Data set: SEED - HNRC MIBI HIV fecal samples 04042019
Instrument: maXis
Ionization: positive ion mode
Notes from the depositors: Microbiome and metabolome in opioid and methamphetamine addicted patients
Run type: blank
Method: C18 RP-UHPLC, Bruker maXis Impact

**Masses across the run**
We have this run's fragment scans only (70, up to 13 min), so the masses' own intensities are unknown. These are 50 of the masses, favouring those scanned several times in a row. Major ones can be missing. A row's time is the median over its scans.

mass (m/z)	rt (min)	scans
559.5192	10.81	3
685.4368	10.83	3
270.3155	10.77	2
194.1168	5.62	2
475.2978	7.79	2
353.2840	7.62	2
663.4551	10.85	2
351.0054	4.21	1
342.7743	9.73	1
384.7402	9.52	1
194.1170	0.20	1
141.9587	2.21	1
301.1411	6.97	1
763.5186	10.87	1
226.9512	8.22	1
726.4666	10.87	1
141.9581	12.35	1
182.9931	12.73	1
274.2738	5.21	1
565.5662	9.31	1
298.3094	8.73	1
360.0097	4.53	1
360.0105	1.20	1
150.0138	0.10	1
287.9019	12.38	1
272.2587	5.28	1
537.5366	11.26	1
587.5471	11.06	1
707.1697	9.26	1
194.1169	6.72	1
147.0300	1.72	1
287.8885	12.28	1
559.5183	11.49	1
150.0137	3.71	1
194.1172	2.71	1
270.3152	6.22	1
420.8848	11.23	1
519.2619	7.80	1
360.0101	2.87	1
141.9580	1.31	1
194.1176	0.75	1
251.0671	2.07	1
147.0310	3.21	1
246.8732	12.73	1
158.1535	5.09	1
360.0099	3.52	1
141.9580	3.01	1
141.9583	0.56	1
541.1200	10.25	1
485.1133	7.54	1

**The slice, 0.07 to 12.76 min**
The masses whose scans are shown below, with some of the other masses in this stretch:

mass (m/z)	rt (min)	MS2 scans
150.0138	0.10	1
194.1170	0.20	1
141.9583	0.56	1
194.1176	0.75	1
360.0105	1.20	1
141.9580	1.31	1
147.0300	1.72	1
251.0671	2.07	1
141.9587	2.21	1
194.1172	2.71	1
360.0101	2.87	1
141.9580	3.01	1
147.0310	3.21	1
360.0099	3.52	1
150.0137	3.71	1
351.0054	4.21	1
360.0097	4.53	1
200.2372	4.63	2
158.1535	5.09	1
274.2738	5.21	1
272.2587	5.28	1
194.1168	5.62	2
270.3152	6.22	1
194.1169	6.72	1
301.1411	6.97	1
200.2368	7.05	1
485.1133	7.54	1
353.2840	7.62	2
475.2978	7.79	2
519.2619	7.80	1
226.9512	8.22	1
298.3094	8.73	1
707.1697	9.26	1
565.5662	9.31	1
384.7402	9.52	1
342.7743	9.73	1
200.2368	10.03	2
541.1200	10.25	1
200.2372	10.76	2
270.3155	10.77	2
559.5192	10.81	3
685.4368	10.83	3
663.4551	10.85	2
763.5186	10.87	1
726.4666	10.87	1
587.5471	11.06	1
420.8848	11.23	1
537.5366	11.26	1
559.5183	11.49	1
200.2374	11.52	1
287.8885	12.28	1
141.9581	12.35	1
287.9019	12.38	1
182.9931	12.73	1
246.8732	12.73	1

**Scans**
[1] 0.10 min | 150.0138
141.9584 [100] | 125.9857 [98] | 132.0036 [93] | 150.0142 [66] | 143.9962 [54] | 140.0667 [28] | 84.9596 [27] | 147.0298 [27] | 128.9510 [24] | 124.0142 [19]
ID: Losses from the precursor: H2O to 132.0036.

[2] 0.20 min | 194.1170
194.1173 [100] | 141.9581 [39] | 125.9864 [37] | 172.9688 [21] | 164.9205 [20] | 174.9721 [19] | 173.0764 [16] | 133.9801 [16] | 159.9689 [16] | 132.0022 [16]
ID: Ion formula probably C11H16NO2+. This scan alone may not settle the call. Much of the strong signal is not assigned to this ion.

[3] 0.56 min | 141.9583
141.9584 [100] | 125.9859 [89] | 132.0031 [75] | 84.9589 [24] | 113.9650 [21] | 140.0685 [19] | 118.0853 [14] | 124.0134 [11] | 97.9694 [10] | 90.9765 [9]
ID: Losses from the precursor: CO2 to 97.9694.

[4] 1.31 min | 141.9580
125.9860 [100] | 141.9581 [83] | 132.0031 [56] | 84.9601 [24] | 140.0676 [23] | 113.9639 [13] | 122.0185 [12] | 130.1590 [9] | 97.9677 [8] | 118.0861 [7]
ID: Losses from the precursor: CO to 113.9639.

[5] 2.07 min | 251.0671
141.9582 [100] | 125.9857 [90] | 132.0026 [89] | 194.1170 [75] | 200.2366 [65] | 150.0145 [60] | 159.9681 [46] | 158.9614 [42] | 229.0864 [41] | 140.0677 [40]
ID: No confident match or formula.

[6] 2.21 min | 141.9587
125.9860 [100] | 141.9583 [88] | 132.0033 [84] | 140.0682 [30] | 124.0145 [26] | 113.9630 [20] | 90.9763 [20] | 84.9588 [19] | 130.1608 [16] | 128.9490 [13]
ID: Losses from the precursor: CO to 113.9630.

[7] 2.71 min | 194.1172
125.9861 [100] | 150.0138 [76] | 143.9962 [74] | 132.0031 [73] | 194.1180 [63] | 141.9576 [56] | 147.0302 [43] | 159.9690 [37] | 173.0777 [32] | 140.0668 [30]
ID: Unassigned.

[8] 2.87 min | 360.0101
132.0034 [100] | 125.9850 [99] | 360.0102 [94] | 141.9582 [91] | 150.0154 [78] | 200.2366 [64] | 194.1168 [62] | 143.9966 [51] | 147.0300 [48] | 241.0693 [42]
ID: No confident match or formula.

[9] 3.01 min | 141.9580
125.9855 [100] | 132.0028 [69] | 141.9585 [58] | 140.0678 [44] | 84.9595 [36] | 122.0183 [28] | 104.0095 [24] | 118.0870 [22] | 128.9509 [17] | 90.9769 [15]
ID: No confident match or formula.

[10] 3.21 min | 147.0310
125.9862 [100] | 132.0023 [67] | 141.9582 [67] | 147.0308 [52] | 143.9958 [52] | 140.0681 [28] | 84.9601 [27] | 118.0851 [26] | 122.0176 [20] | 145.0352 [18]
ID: Unassigned.

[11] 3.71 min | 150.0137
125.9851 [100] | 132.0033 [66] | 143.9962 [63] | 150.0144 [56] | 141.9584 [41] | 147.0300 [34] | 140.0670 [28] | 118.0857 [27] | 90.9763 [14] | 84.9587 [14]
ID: Losses from the precursor: H2O to 132.0033.

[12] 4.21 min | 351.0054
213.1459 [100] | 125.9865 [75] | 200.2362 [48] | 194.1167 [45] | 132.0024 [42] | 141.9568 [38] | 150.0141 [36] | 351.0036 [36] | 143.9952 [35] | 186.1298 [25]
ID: No annotation.

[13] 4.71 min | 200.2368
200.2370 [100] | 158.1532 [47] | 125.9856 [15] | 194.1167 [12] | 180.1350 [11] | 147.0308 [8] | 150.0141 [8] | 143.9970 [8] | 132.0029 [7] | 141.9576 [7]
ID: Ion formula probably C13H30N+. This scan alone may not settle the call.

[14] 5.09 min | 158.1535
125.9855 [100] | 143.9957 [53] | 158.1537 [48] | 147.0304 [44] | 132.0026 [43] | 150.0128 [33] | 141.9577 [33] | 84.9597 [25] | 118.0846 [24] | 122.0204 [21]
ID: Unassigned.

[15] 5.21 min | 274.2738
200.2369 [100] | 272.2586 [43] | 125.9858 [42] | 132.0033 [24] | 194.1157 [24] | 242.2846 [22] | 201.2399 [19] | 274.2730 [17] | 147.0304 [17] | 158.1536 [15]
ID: Ion formula probably C16H36NO2+.

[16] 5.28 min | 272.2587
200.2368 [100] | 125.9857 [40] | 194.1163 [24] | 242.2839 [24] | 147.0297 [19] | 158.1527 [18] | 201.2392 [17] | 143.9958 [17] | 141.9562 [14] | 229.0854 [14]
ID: Ion formula probably C16H34NO2+. Much of the strong signal is not assigned to this ion.

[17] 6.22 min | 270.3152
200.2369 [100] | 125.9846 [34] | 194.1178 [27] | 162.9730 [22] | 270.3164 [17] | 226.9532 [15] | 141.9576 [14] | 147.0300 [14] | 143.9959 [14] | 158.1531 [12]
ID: Ion formula C18H40N+; adduct and structure open. Much of the strong signal is not assigned to this ion.

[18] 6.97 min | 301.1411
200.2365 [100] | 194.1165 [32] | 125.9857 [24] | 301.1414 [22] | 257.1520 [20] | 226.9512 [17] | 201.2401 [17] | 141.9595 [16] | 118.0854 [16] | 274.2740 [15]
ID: Ion formula probably C16H22NaO4+. Another ion of the same compound would help confirm this. Much of the strong signal is not assigned to this ion.

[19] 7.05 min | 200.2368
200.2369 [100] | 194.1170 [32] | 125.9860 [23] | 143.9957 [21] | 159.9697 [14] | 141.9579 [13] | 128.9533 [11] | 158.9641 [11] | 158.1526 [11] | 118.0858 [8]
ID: Ion formula probably C13H30N+. Much of the strong signal is not assigned to this ion.

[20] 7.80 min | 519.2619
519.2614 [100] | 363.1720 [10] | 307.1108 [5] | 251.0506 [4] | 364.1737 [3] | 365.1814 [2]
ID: Ion formula probably C32H36N2NaO3+. Another ion of the same compound would help confirm this. Confidence 0.82.
Peaks:
  m/z 365.1814 C20H26N2NaO3+
  m/z 519.2614 C32H36N2NaO3+ (precursor)

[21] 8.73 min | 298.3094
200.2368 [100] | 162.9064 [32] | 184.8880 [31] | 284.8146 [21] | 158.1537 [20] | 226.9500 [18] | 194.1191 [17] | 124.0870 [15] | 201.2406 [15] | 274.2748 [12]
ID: Ion formula probably C19H40NO+. Much of the strong signal is not assigned to this ion.

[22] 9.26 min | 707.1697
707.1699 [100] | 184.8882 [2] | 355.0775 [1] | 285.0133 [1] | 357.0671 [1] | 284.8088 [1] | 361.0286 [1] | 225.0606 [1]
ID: Likely siloxane background ion. This scan alone may not settle the call. Confidence 0.93.

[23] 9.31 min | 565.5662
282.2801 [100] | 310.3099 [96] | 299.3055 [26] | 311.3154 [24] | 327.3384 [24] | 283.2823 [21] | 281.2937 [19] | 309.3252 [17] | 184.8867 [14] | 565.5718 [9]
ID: [M+H]+ of C36H72N2O2; probably N-[2-(hexadecanoylamino)ethyl]octadecanamide, CCCCCCCCCCCCCCCCCC(=O)NCCNC(=O)CCCCCCCCCCCCCCC or a near isomer. Confidence 0.73. Likely class: Fatty Acyls.
Peaks:
  m/z 281.2937 C18H37N2+
  m/z 282.2801 C18H36NO+
  m/z 299.3055 C18H39N2O+
  m/z 309.3252 C20H41N2+
  m/z 310.3099 C20H40NO+
  m/z 327.3384 C20H43N2O+
  m/z 565.5718 C36H73N2O2+ (precursor)

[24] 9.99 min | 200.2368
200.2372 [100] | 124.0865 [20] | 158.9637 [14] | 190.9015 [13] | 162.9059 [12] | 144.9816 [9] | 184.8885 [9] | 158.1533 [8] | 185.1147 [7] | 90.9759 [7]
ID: Ion formula probably C13H30N+. This scan alone may not settle the call.

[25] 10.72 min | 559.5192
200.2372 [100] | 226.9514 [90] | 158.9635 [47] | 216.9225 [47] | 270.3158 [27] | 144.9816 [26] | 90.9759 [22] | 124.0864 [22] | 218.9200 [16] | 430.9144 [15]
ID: Likely inorganic or metal-containing ion. This scan alone may not settle the call. Confidence 0.78.

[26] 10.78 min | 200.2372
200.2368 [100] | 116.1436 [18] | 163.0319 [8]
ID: Ion formula probably C13H30N+. Confidence 0.58. Likely class: Organonitrogen compounds.
Peaks:
  m/z 116.1436 C7H18N+
  m/z 200.2368 C13H30N+ (precursor)

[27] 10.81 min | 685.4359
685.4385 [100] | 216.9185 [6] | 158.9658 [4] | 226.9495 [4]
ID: Ion formula C42H63NaO4P+; adduct and structure open. Another ion of the same compound would help confirm this.

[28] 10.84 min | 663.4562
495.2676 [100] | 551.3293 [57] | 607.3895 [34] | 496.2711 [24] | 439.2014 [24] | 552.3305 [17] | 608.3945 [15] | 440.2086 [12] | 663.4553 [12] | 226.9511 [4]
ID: C42H63O4P, seen as [M+H]+. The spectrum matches Tris(2,4-di-tert-butylphenyl)phosphate, CC(C)(C)c1ccc(OP(=O)(Oc2ccc(C(C)(C)C)cc2C(C)(C)C)Oc2ccc(C(C)(C)C)cc2C(C)(C)C)c(C(C)(C)C)c1 (MSI level 2).
Peaks:
  m/z 439.2014 C26H32O4P+
  m/z 495.2676 C30H40O4P+
  m/z 551.3293 C34H48O4P+
  m/z 607.3895 C38H56O4P+
  m/z 663.4553 C42H64O4P+ (precursor)

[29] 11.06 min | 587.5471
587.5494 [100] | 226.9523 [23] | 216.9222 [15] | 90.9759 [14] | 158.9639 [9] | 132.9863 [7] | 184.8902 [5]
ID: Likely inorganic or metal-containing ion. Confidence 0.80.

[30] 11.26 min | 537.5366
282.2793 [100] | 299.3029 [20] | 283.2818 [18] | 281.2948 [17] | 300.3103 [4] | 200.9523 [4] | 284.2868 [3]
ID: Tentatively N-[2-(hexadecanoylamino)ethyl]hexadecanamide, CCCCCCCCCCCCCCCC(=O)NCCNC(=O)CCCCCCCCCCCCCCC or a related isomer (C34H68N2O2, [M+H]+). Confidence 0.68. Likely class: Fatty Acyls.
Peaks:
  m/z 281.2948 C18H37N2+
  m/z 282.2793 C18H36NO+
  m/z 299.3029 C18H39N2O+

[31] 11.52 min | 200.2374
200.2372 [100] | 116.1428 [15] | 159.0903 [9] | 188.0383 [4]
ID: Ion formula probably C13H30N+. Confidence 0.90.
Peaks:
  m/z 116.1428 C7H18N+
  m/z 200.2372 C13H30N+ (precursor)

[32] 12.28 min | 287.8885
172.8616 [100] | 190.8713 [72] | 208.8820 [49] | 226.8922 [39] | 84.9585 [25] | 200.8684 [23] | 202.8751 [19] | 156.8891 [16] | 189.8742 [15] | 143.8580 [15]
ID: Likely inorganic or metal-containing ion. Confidence 0.80.

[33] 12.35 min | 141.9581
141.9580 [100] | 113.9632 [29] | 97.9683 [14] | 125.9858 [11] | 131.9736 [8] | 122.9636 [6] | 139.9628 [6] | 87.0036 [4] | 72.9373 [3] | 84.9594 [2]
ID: Likely inorganic or metal-containing ion. Confidence 0.80.

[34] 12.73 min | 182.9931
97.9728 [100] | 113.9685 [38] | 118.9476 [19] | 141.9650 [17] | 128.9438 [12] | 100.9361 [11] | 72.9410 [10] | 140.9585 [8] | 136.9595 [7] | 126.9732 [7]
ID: Likely inorganic or metal-containing ion. Confidence 0.80.

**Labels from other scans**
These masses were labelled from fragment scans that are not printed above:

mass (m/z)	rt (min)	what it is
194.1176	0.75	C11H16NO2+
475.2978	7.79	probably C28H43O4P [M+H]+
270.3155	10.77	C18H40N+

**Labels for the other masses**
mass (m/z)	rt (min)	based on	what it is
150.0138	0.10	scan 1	not assigned
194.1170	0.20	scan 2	tentatively C11H16NO2+ (the spectrum may be mixed)
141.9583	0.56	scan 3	not assigned
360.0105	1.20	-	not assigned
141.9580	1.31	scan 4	not assigned
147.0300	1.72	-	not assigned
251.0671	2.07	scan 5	not assigned
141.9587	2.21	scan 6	not assigned
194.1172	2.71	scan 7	not assigned
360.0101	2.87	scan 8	not assigned
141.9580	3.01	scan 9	not assigned
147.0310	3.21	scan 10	not assigned
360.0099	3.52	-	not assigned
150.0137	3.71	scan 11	not assigned
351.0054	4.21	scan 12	not assigned
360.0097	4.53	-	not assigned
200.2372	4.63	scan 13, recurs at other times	tentatively C13H30N+ (perhaps background, or a peak's tail)
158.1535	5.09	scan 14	not assigned
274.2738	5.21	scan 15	tentatively C16H36NO2+
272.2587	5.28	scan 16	tentatively C16H34NO2+ (the spectrum may be mixed)
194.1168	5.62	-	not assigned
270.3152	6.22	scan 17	probably C18H40N+ (the spectrum may be mixed)
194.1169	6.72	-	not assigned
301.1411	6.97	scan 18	tentatively C16H22NaO4+ (the spectrum may be mixed)
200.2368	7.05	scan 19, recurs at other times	tentatively C13H30N+ (the spectrum may be mixed) (perhaps background, or a peak's tail)
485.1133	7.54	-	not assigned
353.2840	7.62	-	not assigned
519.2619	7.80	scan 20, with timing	tentatively C32H36N2NaO3+, though it may just be [M+2Na-H]+ of the molecule that gives 475.2978 (C28H43O4P)
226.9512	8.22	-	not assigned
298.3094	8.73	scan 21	tentatively C19H40NO+ (the spectrum may be mixed)
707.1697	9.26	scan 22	probably a siloxane background ion
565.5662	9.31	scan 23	likely N-[2-(hexadecanoylamino)ethyl]octadecanamide or an isomer, C36H72N2O2 [M+H]+, usually a lab contaminant
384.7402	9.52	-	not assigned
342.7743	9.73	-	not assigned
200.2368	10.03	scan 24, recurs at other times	tentatively C13H30N+ (perhaps background, or a peak's tail)
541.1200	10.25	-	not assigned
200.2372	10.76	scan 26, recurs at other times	tentatively C13H30N+ (perhaps background, or a peak's tail)
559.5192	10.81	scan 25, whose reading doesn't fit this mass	not assigned
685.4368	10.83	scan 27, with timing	probably [M+Na]+ of the molecule that gives 663.4551 (putatively Tris(2,4-di-tert-butylphenyl)phosphate), usually a lab contaminant
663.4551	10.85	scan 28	putatively Tris(2,4-di-tert-butylphenyl)phosphate, C42H63O4P [M+H]+, usually a lab contaminant
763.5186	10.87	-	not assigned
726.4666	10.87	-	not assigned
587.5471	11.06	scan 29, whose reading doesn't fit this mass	not assigned
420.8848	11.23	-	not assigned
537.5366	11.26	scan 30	tentatively N-[2-(hexadecanoylamino)ethyl]hexadecanamide or an isomer, C34H68N2O2 [M+H]+, usually a lab contaminant
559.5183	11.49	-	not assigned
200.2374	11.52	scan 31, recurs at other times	tentatively C13H30N+ (perhaps background, or a peak's tail)
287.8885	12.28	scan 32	probably an inorganic or metal-containing ion
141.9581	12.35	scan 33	probably an inorganic or metal-containing ion
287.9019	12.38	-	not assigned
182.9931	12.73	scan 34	probably an inorganic or metal-containing ion
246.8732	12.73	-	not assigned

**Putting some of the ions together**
- At 10.85 min, 2 masses probably come from one molecule, putatively Tris(2,4-di-tert-butylphenyl)phosphate (C42H63O4P), usually a lab contaminant: 663.4551 [M+H]+ and 685.4368 [M+Na]+.